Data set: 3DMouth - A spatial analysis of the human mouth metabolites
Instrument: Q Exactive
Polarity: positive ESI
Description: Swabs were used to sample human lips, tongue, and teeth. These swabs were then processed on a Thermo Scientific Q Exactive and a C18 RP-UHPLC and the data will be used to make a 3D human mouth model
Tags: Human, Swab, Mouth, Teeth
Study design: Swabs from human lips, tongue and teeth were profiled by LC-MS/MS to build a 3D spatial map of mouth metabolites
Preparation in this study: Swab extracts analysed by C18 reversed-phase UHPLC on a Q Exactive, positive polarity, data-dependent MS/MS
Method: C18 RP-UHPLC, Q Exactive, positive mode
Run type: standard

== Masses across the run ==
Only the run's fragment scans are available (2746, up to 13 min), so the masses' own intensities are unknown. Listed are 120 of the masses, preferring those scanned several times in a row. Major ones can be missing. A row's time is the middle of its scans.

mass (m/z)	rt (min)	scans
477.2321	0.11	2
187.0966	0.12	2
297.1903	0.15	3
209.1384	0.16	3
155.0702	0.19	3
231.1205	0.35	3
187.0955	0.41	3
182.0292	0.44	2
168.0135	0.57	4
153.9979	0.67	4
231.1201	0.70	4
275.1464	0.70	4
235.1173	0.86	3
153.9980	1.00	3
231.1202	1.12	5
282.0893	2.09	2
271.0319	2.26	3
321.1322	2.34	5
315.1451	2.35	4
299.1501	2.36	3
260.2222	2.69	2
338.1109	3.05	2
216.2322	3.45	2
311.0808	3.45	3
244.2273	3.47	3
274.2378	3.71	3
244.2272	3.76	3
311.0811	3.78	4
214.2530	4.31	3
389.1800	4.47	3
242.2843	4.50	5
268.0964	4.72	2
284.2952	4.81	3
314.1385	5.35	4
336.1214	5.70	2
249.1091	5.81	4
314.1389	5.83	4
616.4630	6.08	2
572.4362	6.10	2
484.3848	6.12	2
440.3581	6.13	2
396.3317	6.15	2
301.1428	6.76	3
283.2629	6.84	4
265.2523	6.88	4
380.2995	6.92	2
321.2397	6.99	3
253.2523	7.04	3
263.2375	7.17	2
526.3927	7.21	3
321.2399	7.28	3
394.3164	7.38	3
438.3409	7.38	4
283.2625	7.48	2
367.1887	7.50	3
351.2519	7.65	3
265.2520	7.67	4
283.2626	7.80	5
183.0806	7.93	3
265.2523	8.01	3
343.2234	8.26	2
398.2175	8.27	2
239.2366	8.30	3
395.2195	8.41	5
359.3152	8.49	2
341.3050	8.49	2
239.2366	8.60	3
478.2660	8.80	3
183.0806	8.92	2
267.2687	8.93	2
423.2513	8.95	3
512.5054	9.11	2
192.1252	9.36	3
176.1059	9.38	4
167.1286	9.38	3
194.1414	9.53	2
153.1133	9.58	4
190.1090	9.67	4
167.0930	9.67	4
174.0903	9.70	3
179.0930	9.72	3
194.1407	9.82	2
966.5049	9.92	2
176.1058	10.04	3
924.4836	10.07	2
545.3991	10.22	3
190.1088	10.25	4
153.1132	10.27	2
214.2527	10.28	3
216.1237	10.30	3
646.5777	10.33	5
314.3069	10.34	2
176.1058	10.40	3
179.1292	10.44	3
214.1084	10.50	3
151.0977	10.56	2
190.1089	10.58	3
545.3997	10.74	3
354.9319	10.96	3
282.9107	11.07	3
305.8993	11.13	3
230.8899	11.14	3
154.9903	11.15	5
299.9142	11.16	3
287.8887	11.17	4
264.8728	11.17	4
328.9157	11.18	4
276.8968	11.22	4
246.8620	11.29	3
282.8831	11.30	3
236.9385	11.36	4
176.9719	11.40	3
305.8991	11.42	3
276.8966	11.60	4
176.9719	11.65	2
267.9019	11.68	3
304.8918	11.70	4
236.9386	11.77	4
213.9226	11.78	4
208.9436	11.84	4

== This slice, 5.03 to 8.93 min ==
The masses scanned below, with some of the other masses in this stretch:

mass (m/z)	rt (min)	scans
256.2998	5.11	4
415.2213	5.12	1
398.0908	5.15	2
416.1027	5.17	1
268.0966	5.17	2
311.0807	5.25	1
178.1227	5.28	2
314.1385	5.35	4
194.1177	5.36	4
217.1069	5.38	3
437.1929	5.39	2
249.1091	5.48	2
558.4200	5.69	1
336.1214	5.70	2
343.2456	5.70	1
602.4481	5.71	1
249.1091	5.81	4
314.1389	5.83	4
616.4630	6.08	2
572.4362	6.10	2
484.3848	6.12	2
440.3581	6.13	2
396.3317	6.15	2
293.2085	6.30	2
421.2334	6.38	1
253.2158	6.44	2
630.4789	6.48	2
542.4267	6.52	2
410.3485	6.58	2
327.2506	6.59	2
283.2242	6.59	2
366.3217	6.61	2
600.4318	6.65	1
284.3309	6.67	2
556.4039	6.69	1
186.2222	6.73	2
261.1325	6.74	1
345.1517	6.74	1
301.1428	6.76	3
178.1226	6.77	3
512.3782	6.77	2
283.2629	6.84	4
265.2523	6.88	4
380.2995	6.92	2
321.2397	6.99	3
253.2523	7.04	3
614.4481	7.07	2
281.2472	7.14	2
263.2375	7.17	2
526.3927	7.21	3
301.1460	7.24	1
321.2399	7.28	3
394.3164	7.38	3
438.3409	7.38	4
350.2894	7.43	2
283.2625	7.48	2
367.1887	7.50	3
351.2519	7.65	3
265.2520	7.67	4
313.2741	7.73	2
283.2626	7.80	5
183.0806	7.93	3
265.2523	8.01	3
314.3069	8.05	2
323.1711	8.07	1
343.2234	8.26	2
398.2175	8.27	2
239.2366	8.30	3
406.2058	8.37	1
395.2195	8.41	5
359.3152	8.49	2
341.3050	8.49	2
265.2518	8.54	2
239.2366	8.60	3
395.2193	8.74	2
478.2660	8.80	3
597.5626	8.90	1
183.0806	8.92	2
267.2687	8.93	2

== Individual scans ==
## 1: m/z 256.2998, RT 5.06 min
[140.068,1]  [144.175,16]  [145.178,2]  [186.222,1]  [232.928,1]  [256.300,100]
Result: The ion is C17H38N+. Likely class: Organonitrogen compounds.
Peak assignments: 144.175: C9H22N+ (loss of C8H16); 256.300: precursor

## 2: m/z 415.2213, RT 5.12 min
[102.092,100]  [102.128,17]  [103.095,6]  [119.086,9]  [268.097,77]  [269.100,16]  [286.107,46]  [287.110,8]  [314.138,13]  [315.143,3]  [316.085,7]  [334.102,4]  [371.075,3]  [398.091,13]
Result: Fragments with one fitting formula: 102.128 C6H16N+. Formula candidates: C23H31N2O5+ 0.11. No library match.

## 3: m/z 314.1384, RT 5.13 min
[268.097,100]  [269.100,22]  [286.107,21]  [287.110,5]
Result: [M+H]+ of C18H19NO4: Coumarin 314, CCOC(=O)c1cc2cc3c4c(c2oc1=O)CCCN4CCC3.
Peak assignments: 268.097: C16H14NO3+ (loss of C2H6O); 286.107: C16H16NO4+ (loss of C2H4)
Possible structures for C18H19NO4 [M+H]+ (probability): Coumarin 314, CCOC(=O)c1cc2cc3c4c(c2oc1=O)CCCN4CCC3 (94%); other (6%)

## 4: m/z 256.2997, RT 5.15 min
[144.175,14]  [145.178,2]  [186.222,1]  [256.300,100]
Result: The ion is C17H38N+.
Peak assignments: 144.175: C9H22N+ (loss of C8H16); 186.222: C12H28N+ (loss of C5H10); 256.300: precursor

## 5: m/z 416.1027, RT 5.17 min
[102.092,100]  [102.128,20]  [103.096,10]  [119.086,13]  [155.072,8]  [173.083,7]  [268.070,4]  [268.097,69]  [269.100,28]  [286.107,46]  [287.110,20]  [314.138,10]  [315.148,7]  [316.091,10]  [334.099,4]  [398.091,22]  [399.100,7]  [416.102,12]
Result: Neutral losses: H2O to 398.091. Fragments with one fitting formula: 102.128 C6H16N+. No formula scored well. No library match.

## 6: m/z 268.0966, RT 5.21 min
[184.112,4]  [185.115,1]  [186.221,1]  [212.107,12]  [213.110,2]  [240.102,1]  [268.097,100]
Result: The ion is C16H14NO3+.
Peak assignments: 184.112: C13H14N+ (loss of C3O3); 212.107: C14H14NO+ (loss of C2O2); 240.102: C15H14NO2+ (loss of CO); 268.097: precursor

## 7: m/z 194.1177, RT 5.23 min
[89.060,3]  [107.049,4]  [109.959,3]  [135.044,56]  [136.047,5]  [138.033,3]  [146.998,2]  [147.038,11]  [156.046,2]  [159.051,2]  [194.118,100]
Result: The ion is C11H16NO2+.
Peak assignments: 107.049: C7H7O+ (loss of C4H9NO); 135.044: C8H7O2+ (loss of C3H9N); 194.118: precursor

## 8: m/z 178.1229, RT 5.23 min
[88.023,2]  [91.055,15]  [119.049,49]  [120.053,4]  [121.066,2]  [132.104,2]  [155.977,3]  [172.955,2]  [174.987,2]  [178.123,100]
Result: The ion is C11H16NO+.
Peak assignments: 91.055: C7H7+ (loss of C4H9NO); 119.049: C8H7O+ (loss of C3H9N); 178.123: precursor

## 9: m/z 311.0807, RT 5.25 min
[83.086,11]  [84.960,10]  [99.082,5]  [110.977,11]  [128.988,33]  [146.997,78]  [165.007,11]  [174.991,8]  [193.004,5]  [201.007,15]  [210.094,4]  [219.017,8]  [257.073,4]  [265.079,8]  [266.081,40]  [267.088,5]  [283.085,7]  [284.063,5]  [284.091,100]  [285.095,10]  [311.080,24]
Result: Likely metal adduct ion.

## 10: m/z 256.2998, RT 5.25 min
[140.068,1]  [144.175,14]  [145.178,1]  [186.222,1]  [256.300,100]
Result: The ion is C17H38N+. Likely class: Organonitrogen compounds.
Peak assignments: 144.175: C9H22N+ (loss of C8H16); 186.222: C12H28N+ (loss of C5H10); 256.300: precursor

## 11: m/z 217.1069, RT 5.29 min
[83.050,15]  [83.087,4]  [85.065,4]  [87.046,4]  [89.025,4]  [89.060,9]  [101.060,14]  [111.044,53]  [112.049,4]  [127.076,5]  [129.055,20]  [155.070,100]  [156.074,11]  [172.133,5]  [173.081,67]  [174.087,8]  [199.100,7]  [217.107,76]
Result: The ion is C10H17O5+.
Peak assignments: 83.050: C5H7O+ (loss of C5H10O4); 83.087: C6H11+ (loss of C4H6O5); 85.065: C5H9O+ (loss of C5H8O4); 87.046: C4H7O2+ (loss of C6H10O3); 89.060: C4H9O2+ (loss of C6H8O3); 101.060: C5H9O2+ (loss of C5H8O3); 111.044: C6H7O2+ (loss of C4H10O3); 127.076: C7H11O2+ (loss of C3H6O3); 129.055: C6H9O3+ (loss of C4H8O2); 155.070: C8H11O3+ (loss of C2H6O2); 173.081: C8H13O4+ (loss of C2H4O); 217.107: precursor

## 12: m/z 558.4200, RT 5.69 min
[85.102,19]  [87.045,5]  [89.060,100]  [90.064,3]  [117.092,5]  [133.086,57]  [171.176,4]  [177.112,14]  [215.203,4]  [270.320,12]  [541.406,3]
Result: [M+NH4]+ of C27H56O10; best candidate, uncertain: CCCCCCCCCOCCOCCOCCOCCOCCOCCOCCOCCOCCO.
Peak assignments: 85.102: C6H13+; 87.045: C4H7O2+; 89.060: C4H9O2+; 117.092: C6H13O2+; 133.086: C6H13O3+; 177.112: C8H17O4+
Possible structures for C27H56O10 [M+NH4]+ (probability): CCCCCCCCCOCCOCCOCCOCCOCCOCCOCCOCCOCCO (69%); other (31%)

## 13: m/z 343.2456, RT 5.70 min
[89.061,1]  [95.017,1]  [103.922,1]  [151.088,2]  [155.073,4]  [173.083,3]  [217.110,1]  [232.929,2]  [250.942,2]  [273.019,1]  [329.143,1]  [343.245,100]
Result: The ion is C17H36NaO5+. This ion alone may not settle the call.

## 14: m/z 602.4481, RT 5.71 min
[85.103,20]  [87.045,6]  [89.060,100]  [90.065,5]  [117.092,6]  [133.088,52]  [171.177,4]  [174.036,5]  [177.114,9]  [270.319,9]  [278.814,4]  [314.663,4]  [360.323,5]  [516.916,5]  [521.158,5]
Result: [M+NH4]+ of C29H60O11; best candidate, uncertain: CCCCCCCCCOCCOCCOCCOCCOCCOCCOCCOCCOCCOCCO.
Peak assignments: 85.103: C6H13+; 87.045: C4H7O2+; 89.060: C4H9O2+; 117.092: C6H13O2+; 133.088: C6H13O3+; 171.177: C11H23O+; 177.114: C8H17O4+; 270.319: C18H40N+
Possible structures for C29H60O11 [M+NH4]+ (probability): CCCCCCCCCOCCOCCOCCOCCOCCOCCOCCOCCOCCOCCO (56%); other (44%)

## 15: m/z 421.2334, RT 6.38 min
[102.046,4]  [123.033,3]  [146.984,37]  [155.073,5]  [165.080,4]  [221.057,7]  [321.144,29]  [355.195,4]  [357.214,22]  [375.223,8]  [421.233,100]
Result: Likely Tri(butoxyethyl)phosphate, CCCCOCCOP(=O)(OCCOCCCC)OCCOCCCC (C18H39O7P, [M+Na]+). Likely class: Organic phosphoric acids and derivatives.
Peak assignments: 155.073: C8H11O3+; 321.144: C12H27NaO6P+ (loss of C6H12O); 357.214: C17H35NaO4P+ (loss of CH2O2 + H2O); 421.233: precursor
Possible structures for C18H39O7P [M+Na]+ (probability): Tri(butoxyethyl)phosphate, CCCCOCCOP(=O)(OCCOCCCC)OCCOCCCC (85%); tris[2-(2-methylpropoxy)ethyl] phosphate, CC(C)COCCOP(=O)(OCCOCC(C)C)OCCOCC(C)C (4%); other (11%)

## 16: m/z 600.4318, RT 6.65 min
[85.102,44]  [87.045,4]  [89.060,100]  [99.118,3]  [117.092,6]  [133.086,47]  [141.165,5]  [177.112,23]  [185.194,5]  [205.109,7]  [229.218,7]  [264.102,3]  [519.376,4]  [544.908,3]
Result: Ion C29H62NO11+, likely [M+NH4]+ of C29H58O11; structure open. A better scan would help confirm this.
Peak assignments: 85.102: C6H13+; 89.060: C4H9O2+; 117.092: C6H13O2+; 133.086: C6H13O3+; 141.165: C10H21+; 177.112: C8H17O4+; 205.109: C9H17O5+; 229.218: C14H29O2+
Possible structures for C29H58O11 [M+NH4]+ (probability): CCCCCCCCCCCOCCOCCOCCOCCOCCOCCOCCOCCOCC(=O)O (in silico) (10%); other (90%)

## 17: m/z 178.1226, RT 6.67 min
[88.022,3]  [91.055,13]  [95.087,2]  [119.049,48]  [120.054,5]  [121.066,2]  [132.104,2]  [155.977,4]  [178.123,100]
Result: The ion is C11H16NO+. A better scan would help confirm this.
Peak assignments: 91.055: C7H7+ (loss of C4H9NO); 119.049: C8H7O+ (loss of C3H9N); 178.123: precursor

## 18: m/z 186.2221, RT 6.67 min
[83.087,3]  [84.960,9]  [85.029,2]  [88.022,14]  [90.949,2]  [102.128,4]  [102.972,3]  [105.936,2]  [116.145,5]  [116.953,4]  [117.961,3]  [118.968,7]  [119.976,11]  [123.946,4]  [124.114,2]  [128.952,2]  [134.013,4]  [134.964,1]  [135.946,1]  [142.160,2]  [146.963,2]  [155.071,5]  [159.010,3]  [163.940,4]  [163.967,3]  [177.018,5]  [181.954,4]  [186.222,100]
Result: The ion is C12H28N+. Possibly formed in the source.

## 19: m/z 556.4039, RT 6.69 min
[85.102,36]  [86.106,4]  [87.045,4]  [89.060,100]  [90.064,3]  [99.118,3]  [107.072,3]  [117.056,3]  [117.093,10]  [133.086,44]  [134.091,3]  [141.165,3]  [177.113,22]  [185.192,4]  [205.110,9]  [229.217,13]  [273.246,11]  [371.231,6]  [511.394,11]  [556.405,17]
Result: Ion formula probably C27H58NO10+. A better scan would help confirm this.
Peak assignments: 85.102: C6H13+; 89.060: C4H9O2+; 117.093: C6H13O2+; 133.086: C6H13O3+; 177.113: C8H17O4+; 205.110: C9H17O5+; 229.217: C14H29O2+; 371.231: C16H35O9+ (loss of C11H23NO); 556.405: precursor
Possible structures for C27H54O10 [M+NH4]+ (probability): CCCCCCCCCCCOCCOCCOCCOCCOCCOCCOCCOCC(=O)O (28%); other (72%)

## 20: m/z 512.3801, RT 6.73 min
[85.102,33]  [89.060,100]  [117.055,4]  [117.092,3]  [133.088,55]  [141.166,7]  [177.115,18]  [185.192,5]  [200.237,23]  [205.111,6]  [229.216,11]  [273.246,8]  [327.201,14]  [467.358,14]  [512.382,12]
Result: Neutral losses: CH3NO to 467.358. Fragments with one fitting formula: 141.166 C10H21+, 89.060 C4H9O2+, 85.102 C6H13+. Commonly read as 89.060 (polyethylene glycol unit), though other structures fit. Formula candidates: C25H54NO9+ 0.26. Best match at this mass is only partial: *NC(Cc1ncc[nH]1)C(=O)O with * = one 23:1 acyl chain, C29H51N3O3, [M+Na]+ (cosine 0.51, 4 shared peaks).

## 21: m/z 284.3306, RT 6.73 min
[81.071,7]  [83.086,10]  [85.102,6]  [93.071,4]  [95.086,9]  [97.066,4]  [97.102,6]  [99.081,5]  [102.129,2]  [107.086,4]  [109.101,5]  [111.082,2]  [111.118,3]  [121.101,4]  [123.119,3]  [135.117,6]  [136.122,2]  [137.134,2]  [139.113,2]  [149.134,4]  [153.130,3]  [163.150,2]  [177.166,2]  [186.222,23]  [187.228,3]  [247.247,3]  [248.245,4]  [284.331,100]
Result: Ion formula probably C19H42N+. A better scan would help confirm this.

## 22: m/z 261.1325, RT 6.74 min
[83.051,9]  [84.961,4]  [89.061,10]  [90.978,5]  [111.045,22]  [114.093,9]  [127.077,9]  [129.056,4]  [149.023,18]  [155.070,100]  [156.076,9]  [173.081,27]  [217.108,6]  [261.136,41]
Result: Reads as magnesium adduct ion (MgC12H19N3O2+).

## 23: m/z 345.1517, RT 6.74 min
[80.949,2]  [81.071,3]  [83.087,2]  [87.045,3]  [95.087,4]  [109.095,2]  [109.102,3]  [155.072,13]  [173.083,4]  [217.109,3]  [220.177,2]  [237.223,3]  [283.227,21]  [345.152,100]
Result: The ion is C14H26NaO8+. This ion alone may not settle the call.
Peak assignments: 81.071: C6H9+; 83.087: C6H11+; 87.045: C4H7O2+; 95.087: C7H11+; 109.102: C8H13+; 155.072: C8H11O3+; 173.083: C8H13O4+ (loss of C6H13NaO4); 217.109: C10H17O5+ (loss of C4H9NaO3); 345.152: precursor

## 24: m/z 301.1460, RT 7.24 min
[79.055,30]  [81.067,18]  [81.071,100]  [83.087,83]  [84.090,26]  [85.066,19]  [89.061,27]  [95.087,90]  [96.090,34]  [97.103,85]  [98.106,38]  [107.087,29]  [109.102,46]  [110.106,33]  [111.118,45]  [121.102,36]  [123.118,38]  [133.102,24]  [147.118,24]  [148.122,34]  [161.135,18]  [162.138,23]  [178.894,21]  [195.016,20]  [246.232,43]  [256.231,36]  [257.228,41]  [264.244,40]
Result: Ion formula probably C18H21O4+. A better scan would help confirm this.
Peak assignments: 79.055: C6H7+; 81.071: C6H9+; 83.087: C6H11+; 85.066: C5H9O+; 95.087: C7H11+; 97.103: C7H13+; 107.087: C8H11+ (loss of C10H10O4); 109.102: C8H13+ (loss of C10H8O4); 111.118: C8H15+ (loss of C10H6O4); 121.102: C9H13+ (loss of C9H8O4); 123.118: C9H15+ (loss of C9H6O4); 133.102: C10H13+ (loss of C8H8O4); 147.118: C11H15+ (loss of C7H6O4); 161.135: C12H17+ (loss of C6H4O4)

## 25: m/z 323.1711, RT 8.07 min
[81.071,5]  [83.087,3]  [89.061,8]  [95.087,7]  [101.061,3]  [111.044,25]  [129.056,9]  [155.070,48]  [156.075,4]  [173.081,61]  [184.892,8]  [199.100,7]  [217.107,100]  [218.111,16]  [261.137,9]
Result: The ion is C14H27O8+. Likely class: Fatty Acyls. A better scan would help confirm this.
Peak assignments: 81.071: C6H9+; 89.061: C4H9O2+; 95.087: C7H11+; 111.044: C6H7O2+; 129.056: C6H9O3+ (loss of C8H18O5); 155.070: C8H11O3+; 173.081: C8H13O4+ (loss of C6H14O4); 217.107: C10H17O5+ (loss of C4H10O3); 261.137: C12H21O6+ (loss of C2H6O2)

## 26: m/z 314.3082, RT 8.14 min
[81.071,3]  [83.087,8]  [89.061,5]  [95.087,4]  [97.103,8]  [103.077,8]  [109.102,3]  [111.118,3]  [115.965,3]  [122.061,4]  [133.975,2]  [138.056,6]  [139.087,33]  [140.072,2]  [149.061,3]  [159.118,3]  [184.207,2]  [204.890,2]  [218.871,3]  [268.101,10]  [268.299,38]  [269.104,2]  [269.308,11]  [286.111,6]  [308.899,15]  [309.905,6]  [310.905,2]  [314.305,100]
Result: Ion formula probably C19H40NO2+. This ion alone may not settle the call.

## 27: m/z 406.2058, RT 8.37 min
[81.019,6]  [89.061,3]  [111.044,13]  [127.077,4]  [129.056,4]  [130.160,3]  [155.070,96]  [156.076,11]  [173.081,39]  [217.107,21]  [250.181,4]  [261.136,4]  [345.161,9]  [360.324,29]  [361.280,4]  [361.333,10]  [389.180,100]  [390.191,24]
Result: Tentatively 1,4,7,14,17-pentaoxacyclotricosane-8,13,18,23-tetrone, O=C1CCCCC(=O)OCCOC(=O)CCCCC(=O)OCCOCCO1 or a related isomer (C18H28O9, [M+NH4]+). Likely class: Carboxylic acids and derivatives.
Peak assignments: 111.044: C6H7O2+; 155.070: C8H11O3+; 173.081: C8H13O4+; 217.107: C10H17O5+ (loss of C8H15NO4); 389.180: C18H29O9+ (loss of NH3)
Possible structures for C18H28O9 [M+NH4]+ (probability): 1,4,7,14,17-pentaoxacyclotricosane-8,13,18,23-tetrone, O=C1CCCCC(=O)OCCOC(=O)CCCCC(=O)OCCOCCO1 (37%); other (63%)

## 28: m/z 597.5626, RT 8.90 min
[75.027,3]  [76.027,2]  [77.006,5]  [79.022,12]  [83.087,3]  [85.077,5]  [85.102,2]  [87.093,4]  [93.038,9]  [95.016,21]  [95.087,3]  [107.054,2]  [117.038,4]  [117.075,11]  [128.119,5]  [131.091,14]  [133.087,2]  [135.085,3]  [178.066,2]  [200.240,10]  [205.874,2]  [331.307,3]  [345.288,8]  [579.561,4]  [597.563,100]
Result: Formula candidates: C38H77O2S+ 0.55. Top candidate: [M+H]+ of C38H76O2S. Assuming C38H77O2S+: fragment formulas: 579.561 C38H75OS+, 331.307 C20H43OS+, 135.085 C6H15OS+, 131.091 C7H15S+, 117.075 C6H13S+, 117.038 C5H9OS+, 107.054 C4H11OS+, 95.087 C7H11+, 95.016 C2H7O2S+, 93.038 C3H9OS+, 85.102 C6H13+, 83.087 C6H11+, 79.022 C2H7OS+, 77.006 C2H5OS+, 75.027 C3H7S+. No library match.

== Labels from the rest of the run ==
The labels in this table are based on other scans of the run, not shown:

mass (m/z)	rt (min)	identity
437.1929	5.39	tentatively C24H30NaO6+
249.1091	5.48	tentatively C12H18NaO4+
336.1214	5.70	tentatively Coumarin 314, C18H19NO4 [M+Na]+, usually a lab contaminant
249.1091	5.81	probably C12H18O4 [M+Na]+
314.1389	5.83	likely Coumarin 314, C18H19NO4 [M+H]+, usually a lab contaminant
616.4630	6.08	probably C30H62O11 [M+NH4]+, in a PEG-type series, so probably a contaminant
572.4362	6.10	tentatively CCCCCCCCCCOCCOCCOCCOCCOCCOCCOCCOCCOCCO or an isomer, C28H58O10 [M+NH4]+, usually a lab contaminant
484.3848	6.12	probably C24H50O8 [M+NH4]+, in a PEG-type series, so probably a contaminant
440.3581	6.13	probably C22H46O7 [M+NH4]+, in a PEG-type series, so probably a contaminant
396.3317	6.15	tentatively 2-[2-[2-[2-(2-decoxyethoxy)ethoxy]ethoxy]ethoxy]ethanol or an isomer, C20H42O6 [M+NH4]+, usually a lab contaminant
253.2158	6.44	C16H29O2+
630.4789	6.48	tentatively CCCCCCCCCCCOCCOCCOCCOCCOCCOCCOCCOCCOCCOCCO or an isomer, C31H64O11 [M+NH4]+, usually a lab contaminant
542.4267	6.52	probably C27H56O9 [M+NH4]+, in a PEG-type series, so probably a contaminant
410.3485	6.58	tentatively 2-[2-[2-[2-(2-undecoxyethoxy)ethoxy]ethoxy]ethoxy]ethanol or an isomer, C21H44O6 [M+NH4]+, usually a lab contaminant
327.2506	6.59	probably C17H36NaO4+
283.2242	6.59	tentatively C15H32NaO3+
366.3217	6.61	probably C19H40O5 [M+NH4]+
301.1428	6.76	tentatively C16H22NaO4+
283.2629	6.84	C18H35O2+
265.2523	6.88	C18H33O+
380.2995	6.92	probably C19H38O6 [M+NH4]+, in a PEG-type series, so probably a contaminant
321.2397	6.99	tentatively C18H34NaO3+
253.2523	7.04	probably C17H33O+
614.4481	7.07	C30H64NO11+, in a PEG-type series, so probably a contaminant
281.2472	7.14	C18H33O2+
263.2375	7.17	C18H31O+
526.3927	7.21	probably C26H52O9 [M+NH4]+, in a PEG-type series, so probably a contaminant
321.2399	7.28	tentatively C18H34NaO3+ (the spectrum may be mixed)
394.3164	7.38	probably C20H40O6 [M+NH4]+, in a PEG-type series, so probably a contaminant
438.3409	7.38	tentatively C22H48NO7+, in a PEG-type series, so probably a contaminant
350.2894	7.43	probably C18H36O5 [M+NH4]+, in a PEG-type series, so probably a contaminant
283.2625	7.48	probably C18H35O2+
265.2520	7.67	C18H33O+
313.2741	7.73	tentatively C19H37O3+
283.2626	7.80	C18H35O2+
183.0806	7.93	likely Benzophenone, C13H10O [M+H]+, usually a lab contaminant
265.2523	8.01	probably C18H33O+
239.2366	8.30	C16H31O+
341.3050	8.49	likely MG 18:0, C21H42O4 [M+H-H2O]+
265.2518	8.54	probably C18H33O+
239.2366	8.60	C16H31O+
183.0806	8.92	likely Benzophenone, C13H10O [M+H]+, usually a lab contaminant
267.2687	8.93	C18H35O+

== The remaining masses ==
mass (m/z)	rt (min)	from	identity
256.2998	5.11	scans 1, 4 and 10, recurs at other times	C17H38N+ (perhaps background, or a peak's tail)
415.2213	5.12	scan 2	not assigned
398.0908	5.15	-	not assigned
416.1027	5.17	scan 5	not assigned
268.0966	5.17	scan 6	C16H14NO3+
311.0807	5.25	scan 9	probably a metal adduct ion
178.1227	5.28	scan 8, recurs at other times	C11H16NO+ (perhaps background, or a peak's tail)
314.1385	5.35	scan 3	Coumarin 314, C18H19NO4 [M+H]+, usually a lab contaminant
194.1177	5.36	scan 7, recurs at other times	C11H16NO2+ (perhaps background, or a peak's tail)
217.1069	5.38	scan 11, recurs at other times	C10H17O5+ (perhaps background, or a peak's tail)
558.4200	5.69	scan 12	tentatively CCCCCCCCCOCCOCCOCCOCCOCCOCCOCCOCCOCCO, C27H56O10 [M+NH4]+, usually a lab contaminant
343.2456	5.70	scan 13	probably C17H36NaO5+
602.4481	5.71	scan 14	tentatively CCCCCCCCCOCCOCCOCCOCCOCCOCCOCCOCCOCCOCCO, C29H60O11 [M+NH4]+, usually a lab contaminant
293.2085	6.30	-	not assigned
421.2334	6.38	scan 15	likely Tri(butoxyethyl)phosphate, C18H39O7P [M+Na]+, usually a lab contaminant
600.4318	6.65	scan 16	probably C29H58O11 [M+NH4]+, in a PEG-type series, so probably a contaminant
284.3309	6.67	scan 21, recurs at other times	tentatively C19H42N+ (perhaps background, or a peak's tail)
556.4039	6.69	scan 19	tentatively C27H58NO10+, in a PEG-type series, so probably a contaminant
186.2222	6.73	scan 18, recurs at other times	probably C12H28N+ (perhaps background, or a peak's tail)
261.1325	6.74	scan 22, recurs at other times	probably a magnesium adduct ion (perhaps background, or a peak's tail)
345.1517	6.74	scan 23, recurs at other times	probably C14H26NaO8+ (perhaps background, or a peak's tail)
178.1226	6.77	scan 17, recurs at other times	probably C11H16NO+ (perhaps background, or a peak's tail)
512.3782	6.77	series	likely a PEG-type polymer or detergent, one of a series 44.026 Da apart in neutral mass
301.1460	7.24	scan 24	tentatively C18H21O4+
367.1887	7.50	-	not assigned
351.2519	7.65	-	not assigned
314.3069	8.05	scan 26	tentatively C19H40NO2+
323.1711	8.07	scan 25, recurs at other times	probably C14H27O8+ (perhaps background, or a peak's tail)
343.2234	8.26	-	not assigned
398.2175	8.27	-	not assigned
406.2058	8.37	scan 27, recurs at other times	tentatively 1,4,7,14,17-pentaoxacyclotricosane-8,13,18,23-tetrone or an isomer, C18H28O9 [M+NH4]+, usually a lab contaminant (perhaps background, or a peak's tail)
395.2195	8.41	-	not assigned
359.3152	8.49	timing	probably [M+H]+ of the molecule that gives 341.3050 (likely MG 18:0)
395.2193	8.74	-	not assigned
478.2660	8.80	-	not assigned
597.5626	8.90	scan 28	not assigned

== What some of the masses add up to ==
- At 8.49 min, 2 masses probably come from one molecule, likely MG 18:0 (C21H42O4): 341.3050 [M+H-H2O]+ and 359.3152 [M+H]+.